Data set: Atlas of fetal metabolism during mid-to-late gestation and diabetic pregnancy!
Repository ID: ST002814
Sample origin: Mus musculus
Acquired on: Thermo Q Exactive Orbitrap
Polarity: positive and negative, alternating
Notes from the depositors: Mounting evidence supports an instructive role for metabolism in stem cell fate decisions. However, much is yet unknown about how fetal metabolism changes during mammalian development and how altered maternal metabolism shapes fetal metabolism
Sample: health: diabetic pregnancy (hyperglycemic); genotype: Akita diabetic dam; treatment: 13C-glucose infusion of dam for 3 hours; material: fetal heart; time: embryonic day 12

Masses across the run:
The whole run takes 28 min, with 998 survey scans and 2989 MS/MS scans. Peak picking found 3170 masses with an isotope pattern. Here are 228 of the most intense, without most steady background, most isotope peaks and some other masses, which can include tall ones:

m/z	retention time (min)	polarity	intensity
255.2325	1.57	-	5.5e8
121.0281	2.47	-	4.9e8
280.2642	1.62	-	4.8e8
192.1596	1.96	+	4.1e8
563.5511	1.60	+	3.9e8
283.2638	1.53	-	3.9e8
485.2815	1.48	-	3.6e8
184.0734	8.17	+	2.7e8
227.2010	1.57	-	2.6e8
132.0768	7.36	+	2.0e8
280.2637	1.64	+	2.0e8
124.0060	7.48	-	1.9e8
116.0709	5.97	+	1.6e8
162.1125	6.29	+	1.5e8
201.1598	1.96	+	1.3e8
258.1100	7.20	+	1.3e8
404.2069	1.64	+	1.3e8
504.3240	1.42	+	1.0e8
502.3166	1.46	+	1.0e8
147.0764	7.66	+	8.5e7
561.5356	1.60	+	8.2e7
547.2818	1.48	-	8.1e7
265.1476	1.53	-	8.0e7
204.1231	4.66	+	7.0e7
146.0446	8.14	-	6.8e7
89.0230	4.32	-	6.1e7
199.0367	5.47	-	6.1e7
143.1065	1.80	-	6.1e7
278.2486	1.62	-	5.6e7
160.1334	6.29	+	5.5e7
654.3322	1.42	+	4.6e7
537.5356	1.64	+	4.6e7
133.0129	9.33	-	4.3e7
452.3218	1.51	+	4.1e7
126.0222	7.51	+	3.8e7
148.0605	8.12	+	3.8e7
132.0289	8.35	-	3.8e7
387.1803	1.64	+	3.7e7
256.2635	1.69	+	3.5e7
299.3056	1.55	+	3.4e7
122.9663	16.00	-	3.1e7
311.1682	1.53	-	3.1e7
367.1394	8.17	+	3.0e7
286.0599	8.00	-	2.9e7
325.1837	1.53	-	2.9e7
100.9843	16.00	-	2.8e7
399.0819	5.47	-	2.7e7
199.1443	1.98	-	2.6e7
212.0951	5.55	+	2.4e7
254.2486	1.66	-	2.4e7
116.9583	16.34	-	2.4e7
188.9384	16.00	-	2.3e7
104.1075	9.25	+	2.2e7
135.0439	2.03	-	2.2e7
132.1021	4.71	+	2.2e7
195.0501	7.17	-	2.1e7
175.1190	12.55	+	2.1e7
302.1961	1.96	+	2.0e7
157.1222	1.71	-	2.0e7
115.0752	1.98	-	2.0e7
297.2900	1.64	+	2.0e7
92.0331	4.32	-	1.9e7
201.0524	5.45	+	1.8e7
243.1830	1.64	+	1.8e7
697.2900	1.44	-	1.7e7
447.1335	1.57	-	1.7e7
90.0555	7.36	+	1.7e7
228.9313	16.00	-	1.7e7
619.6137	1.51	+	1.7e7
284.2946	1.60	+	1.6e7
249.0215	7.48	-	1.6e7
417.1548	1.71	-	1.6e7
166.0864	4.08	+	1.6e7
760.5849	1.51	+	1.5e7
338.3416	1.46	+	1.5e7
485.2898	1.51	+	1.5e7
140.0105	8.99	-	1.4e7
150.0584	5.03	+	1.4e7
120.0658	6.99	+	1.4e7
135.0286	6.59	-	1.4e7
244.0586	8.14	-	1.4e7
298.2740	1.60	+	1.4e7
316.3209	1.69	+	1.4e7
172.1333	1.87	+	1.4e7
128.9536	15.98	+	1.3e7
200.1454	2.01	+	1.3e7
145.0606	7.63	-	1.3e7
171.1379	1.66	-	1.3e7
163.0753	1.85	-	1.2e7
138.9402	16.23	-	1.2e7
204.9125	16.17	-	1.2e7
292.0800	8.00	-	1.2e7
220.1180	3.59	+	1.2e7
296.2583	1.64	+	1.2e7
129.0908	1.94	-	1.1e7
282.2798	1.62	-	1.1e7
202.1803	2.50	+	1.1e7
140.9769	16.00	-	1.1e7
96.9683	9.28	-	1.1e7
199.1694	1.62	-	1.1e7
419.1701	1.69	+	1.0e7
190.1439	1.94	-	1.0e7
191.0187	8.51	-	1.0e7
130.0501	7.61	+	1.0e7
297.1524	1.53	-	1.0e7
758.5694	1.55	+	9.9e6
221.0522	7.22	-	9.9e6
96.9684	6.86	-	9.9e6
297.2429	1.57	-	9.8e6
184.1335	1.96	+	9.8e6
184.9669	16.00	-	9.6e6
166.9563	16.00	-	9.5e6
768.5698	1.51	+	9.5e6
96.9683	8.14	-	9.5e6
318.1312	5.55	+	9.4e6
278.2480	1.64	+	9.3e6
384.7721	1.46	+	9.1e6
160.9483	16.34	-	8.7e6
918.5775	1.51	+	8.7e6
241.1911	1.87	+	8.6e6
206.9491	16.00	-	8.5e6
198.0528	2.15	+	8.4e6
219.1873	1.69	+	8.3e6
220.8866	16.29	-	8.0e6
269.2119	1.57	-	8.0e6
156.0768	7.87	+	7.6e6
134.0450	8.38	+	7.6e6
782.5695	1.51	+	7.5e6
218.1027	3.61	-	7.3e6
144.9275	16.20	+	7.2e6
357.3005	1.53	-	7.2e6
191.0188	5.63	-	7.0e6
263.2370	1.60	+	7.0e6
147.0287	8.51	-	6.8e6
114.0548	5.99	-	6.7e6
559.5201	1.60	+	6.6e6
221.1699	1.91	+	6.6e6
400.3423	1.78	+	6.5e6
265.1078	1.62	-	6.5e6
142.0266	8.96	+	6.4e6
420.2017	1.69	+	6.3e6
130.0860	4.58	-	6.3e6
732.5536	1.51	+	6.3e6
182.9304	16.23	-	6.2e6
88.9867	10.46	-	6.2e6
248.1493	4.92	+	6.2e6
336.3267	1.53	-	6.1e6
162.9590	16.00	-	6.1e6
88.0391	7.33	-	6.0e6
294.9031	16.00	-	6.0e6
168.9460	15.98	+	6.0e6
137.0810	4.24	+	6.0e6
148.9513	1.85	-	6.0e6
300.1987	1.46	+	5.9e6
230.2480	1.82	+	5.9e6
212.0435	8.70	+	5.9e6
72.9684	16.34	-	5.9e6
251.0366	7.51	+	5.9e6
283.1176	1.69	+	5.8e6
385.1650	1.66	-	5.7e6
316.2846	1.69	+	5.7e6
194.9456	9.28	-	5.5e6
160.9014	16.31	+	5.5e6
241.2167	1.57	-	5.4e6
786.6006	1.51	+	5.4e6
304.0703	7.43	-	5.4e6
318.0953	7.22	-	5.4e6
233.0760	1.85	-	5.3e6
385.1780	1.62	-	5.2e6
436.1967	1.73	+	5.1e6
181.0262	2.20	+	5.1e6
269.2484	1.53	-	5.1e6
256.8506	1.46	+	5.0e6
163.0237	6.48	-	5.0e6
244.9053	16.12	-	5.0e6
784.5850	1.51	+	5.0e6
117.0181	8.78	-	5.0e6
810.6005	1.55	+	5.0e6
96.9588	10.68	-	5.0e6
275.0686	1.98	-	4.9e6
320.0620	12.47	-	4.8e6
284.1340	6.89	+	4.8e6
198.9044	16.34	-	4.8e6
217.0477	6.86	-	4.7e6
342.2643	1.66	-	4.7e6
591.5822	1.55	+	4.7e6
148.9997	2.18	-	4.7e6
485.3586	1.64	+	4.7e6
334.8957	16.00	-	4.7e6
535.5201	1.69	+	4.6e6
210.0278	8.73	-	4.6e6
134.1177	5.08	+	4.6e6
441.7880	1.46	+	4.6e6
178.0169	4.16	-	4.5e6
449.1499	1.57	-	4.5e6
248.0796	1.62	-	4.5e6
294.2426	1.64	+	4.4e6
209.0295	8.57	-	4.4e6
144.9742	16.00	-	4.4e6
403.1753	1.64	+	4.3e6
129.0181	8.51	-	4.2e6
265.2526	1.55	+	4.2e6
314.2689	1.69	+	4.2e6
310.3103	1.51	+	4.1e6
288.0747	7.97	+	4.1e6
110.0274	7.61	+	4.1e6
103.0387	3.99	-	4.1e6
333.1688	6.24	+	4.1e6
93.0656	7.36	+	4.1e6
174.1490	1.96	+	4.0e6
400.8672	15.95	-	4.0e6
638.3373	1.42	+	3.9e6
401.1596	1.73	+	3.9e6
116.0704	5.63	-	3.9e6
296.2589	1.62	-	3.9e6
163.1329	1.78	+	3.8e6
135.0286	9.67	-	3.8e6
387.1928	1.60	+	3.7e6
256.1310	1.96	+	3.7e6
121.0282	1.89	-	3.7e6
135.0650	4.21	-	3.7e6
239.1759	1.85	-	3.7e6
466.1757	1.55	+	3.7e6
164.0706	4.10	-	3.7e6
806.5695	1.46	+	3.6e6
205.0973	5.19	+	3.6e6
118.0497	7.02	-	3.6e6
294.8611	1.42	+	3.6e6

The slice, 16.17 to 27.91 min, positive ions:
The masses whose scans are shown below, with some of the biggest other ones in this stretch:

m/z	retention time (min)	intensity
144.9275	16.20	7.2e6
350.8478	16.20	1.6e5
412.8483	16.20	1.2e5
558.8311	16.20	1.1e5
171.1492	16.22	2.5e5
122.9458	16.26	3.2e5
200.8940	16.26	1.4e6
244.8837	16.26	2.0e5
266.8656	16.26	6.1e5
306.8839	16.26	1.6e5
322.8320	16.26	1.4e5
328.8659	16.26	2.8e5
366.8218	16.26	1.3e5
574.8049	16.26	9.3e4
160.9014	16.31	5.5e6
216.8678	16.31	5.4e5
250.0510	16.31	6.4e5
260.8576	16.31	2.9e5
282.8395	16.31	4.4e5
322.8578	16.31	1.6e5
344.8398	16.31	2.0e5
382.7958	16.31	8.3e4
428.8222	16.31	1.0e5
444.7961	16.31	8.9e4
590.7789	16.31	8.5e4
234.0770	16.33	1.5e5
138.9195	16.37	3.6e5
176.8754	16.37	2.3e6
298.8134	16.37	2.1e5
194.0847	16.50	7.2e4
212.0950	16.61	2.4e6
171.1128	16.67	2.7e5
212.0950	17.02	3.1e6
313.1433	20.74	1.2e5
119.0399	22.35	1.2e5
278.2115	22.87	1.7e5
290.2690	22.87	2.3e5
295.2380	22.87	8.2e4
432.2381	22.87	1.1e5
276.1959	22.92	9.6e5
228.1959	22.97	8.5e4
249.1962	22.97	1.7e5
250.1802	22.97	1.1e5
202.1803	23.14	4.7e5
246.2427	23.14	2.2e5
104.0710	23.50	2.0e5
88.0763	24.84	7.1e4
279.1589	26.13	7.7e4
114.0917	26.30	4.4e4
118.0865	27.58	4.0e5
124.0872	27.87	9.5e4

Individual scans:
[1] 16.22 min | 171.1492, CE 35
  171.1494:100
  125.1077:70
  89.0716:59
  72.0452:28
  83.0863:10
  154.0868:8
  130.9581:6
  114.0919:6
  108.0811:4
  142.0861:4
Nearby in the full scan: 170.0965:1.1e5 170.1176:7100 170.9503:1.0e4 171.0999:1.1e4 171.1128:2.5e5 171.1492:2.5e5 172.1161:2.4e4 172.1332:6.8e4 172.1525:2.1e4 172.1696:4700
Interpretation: Mass differences fit C2H6O to 125.1077. C9H19N2O+; most likely C9H18N2O as [M+H]+. No structure assigned. Estimated probability 0.80. The spectrum may be mixed.

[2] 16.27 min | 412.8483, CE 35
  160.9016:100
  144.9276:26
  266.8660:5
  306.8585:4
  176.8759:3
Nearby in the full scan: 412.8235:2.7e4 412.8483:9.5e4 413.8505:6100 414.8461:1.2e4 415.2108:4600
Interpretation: Reads as inorganic or metal-containing ion. Estimated probability 0.80.

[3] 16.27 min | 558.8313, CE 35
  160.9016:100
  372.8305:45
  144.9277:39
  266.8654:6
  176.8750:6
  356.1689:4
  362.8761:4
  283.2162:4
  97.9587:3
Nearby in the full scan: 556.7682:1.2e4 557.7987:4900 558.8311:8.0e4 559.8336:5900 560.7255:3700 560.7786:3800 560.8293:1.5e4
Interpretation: Reads as inorganic or metal-containing ion. Estimated probability 0.80.

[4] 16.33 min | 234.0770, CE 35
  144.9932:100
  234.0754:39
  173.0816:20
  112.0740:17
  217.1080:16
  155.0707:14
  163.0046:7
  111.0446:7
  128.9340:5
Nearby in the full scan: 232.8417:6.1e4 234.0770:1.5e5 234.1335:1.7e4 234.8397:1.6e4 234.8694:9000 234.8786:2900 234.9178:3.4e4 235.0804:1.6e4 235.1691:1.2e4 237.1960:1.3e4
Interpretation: Tentatively C[N+](C)(CCO)CCCS(=O)(=O)[O-] (C7H17NO4S, [M+Na]+). Estimated probability 0.59. Likely class: Organic sulfonic acids and derivatives.
Candidates for C7H17NO4S [M+Na]+, with the chance of each: C[N+](C)(CCO)CCCS(=O)(=O)[O-], p=0.59 | something else, p=0.41

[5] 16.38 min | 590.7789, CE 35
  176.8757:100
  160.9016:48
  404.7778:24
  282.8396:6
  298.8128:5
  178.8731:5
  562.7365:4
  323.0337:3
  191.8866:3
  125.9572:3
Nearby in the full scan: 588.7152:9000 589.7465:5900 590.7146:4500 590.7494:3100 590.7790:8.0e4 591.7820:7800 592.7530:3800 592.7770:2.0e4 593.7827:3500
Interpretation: Reads as inorganic or metal-containing ion. Estimated probability 0.80.

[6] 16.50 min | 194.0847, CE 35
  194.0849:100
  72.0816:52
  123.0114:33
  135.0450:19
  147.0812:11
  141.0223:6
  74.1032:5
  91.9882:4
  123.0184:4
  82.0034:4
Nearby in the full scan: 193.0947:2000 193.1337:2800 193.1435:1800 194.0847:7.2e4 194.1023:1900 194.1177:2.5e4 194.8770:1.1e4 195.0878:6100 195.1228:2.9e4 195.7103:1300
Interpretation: The ion is C7H16NO3S+. This ion alone may not settle the call. Estimated probability 0.98.

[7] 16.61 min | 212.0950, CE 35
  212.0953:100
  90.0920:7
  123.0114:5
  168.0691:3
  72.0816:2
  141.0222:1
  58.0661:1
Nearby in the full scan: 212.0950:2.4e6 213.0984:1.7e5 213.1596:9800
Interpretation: The ion is C7H18NO4S+. Estimated probability 1.00.

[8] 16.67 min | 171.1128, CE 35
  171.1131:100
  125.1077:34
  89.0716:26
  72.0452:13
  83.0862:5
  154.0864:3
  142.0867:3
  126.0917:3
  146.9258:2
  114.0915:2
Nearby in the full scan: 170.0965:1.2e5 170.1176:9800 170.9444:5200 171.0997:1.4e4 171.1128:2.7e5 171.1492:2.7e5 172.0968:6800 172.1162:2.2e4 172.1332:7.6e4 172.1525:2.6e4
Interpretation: The ion is C8H15N2O2+. Estimated probability 0.99.
Candidates for C8H14N2O2 [M+H]+, with the chance of each: 1,5-diazecane-2,6-dione, O=C1CCCCNC(=O)CCN1, p=0.10 | something else, p=0.90

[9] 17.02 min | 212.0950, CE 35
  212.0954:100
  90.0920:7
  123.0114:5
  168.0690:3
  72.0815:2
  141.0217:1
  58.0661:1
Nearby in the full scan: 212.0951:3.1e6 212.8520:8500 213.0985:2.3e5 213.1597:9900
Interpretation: The ion is C7H18NO4S+. Estimated probability 1.00.

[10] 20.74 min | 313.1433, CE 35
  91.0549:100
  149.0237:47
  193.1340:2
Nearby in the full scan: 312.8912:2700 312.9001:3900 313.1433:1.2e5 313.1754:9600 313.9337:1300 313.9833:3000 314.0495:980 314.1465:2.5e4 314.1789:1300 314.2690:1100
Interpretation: The ion is C19H21O4+. Estimated probability 1.00.

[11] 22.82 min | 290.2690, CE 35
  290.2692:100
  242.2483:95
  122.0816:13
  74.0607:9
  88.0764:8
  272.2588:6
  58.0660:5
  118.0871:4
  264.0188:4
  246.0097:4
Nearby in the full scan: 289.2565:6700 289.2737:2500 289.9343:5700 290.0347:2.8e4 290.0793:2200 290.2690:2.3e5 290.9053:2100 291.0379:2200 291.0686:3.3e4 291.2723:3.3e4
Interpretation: C16H36NO3+; most likely C16H35NO3 as [M+H]+. No structure assigned. Estimated probability 0.88.
Candidates for C16H35NO3 [M+H]+, with the chance of each: N,N-bis(2-hydroxyethyl)dodecan-1-amine oxide, CCCCCCCCCCCC[N+]([O-])(CCO)CCO, p=0.49 | something else, p=0.51

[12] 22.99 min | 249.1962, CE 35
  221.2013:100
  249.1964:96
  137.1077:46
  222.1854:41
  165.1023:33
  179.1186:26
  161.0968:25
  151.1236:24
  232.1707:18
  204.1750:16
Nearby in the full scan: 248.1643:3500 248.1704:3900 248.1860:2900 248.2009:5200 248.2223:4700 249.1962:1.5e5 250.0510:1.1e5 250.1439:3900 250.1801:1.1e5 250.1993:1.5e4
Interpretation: The ion is C15H25N2O+. Estimated probability 0.92.

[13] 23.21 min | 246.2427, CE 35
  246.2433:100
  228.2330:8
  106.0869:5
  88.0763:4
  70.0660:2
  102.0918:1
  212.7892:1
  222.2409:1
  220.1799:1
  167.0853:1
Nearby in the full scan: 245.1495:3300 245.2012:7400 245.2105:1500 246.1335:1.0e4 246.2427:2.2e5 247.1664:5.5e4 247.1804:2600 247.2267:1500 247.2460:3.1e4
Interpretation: The ion is C14H32NO2+. Estimated probability 1.00.

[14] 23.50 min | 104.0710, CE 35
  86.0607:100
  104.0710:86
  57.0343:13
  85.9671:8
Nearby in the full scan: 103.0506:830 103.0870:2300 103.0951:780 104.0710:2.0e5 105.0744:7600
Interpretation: The ion is C4H10NO2+. Estimated probability 0.96.
Candidates for C4H9NO2 [M+H]+, with the chance of each: HBA, CC(O)CC(N)=O, p=0.22 | 3-amino-2-hydroxybutanal, CC(N)C(O)C=O, p=0.06 | amino(oxetan-3-yl)methanol, NC(O)C1COC1, p=0.06 | something else, p=0.66

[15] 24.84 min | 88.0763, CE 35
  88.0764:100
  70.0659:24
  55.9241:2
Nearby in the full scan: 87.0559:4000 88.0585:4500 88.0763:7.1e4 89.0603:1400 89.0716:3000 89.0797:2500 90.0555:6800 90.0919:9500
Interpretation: The ion is C4H10NO+. May be an in-source fragment. Estimated probability 0.91.

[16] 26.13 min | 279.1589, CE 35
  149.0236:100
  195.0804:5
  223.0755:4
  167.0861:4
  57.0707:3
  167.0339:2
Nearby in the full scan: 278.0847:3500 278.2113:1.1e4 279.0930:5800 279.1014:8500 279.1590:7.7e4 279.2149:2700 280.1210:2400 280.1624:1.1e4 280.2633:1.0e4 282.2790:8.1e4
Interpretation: C16H23O4+; most likely C16H22O4 as [M+H]+. No structure assigned. Estimated probability 0.86.
Candidates for C16H22O4 [M+H]+, with the chance of each: Dibutyl phthalate, CCCCOC(=O)c1ccccc1C(=O)OCCCC, p=0.29 | Diisobutyl phthalate, CC(C)COC(=O)c1ccccc1C(=O)OCC(C)C, p=0.07 | Octyl hydrogen phthalate, CCCCCCCCOC(=O)c1ccccc1C(=O)O, p=0.06 | something else, p=0.58

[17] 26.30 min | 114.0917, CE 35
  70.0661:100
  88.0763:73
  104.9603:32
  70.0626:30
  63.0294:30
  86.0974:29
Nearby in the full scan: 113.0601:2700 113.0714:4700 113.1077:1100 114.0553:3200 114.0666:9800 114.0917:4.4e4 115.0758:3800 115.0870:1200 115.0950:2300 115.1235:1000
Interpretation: The ion is C6H12NO+. Estimated probability 0.94.
Candidates for C6H13NO2 [M+H-H2O]+, with the chance of each: 4-(2-Hydroxyethyl)morpholine, OCCN1CCOCC1, p=0.26 | something else, p=0.74

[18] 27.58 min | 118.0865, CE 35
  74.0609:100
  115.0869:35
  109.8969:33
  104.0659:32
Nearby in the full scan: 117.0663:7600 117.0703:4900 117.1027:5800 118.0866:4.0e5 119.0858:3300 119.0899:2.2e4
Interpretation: The ion is C5H12NO2+. Much of the strong signal is not assigned to this ion.

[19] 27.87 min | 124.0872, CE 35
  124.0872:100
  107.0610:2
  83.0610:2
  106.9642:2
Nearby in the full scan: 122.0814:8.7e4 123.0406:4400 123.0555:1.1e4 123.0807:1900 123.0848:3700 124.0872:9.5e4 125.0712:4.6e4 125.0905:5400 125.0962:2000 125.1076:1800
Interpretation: The ion is C6H10N3+. Estimated probability 1.00.

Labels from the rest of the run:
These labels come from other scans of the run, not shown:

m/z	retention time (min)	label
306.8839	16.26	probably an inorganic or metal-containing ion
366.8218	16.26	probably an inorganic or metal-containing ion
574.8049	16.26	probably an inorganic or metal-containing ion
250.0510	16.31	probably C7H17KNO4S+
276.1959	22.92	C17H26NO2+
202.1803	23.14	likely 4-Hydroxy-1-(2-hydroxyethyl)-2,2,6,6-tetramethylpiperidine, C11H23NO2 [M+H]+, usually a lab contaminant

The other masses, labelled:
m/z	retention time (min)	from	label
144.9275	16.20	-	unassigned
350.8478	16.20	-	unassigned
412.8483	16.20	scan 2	probably an inorganic or metal-containing ion
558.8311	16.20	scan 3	probably an inorganic or metal-containing ion
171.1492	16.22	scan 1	probably C9H18N2O [M+H]+ (the spectrum may be mixed)
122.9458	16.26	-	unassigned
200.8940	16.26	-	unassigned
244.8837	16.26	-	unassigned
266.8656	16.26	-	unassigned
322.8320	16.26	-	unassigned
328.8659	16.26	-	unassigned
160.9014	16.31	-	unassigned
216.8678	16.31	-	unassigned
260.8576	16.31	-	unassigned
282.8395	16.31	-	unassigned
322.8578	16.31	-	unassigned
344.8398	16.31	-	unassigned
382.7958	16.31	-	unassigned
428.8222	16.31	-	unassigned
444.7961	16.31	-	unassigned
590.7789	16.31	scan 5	probably an inorganic or metal-containing ion
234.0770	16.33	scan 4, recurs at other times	tentatively C[N+](C)(CCO)CCCS(=O)(=O)[O-], C7H17NO4S [M+Na]+, usually a lab contaminant (perhaps background, or a peak's tail)
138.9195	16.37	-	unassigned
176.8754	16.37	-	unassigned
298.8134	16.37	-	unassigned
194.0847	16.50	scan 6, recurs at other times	probably C7H16NO3S+ (perhaps background, or a peak's tail)
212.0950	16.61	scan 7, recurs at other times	C7H18NO4S+ (perhaps background, or a peak's tail)
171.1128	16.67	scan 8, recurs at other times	C8H15N2O2+ (perhaps background, or a peak's tail)
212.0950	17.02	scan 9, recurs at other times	C7H18NO4S+ (perhaps background, or a peak's tail)
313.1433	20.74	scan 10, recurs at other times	C19H21O4+ (perhaps background, or a peak's tail)
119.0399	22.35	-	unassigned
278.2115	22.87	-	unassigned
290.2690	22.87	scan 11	probably C16H35NO3 [M+H]+
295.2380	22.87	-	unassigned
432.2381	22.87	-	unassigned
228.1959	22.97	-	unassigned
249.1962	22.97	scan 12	C15H25N2O+
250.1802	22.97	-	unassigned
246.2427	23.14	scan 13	C14H32NO2+
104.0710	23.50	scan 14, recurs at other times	C4H10NO2+ (perhaps background, or a peak's tail)
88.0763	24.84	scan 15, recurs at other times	probably C4H10NO+ (perhaps background, or a peak's tail)
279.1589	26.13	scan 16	probably C16H22O4 [M+H]+
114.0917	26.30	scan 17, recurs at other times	C6H12NO+ (perhaps background, or a peak's tail)
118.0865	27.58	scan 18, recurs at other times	probably C5H12NO2+ (the spectrum may be mixed) (perhaps background, or a peak's tail)
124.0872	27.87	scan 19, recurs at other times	C6H10N3+ (perhaps background, or a peak's tail)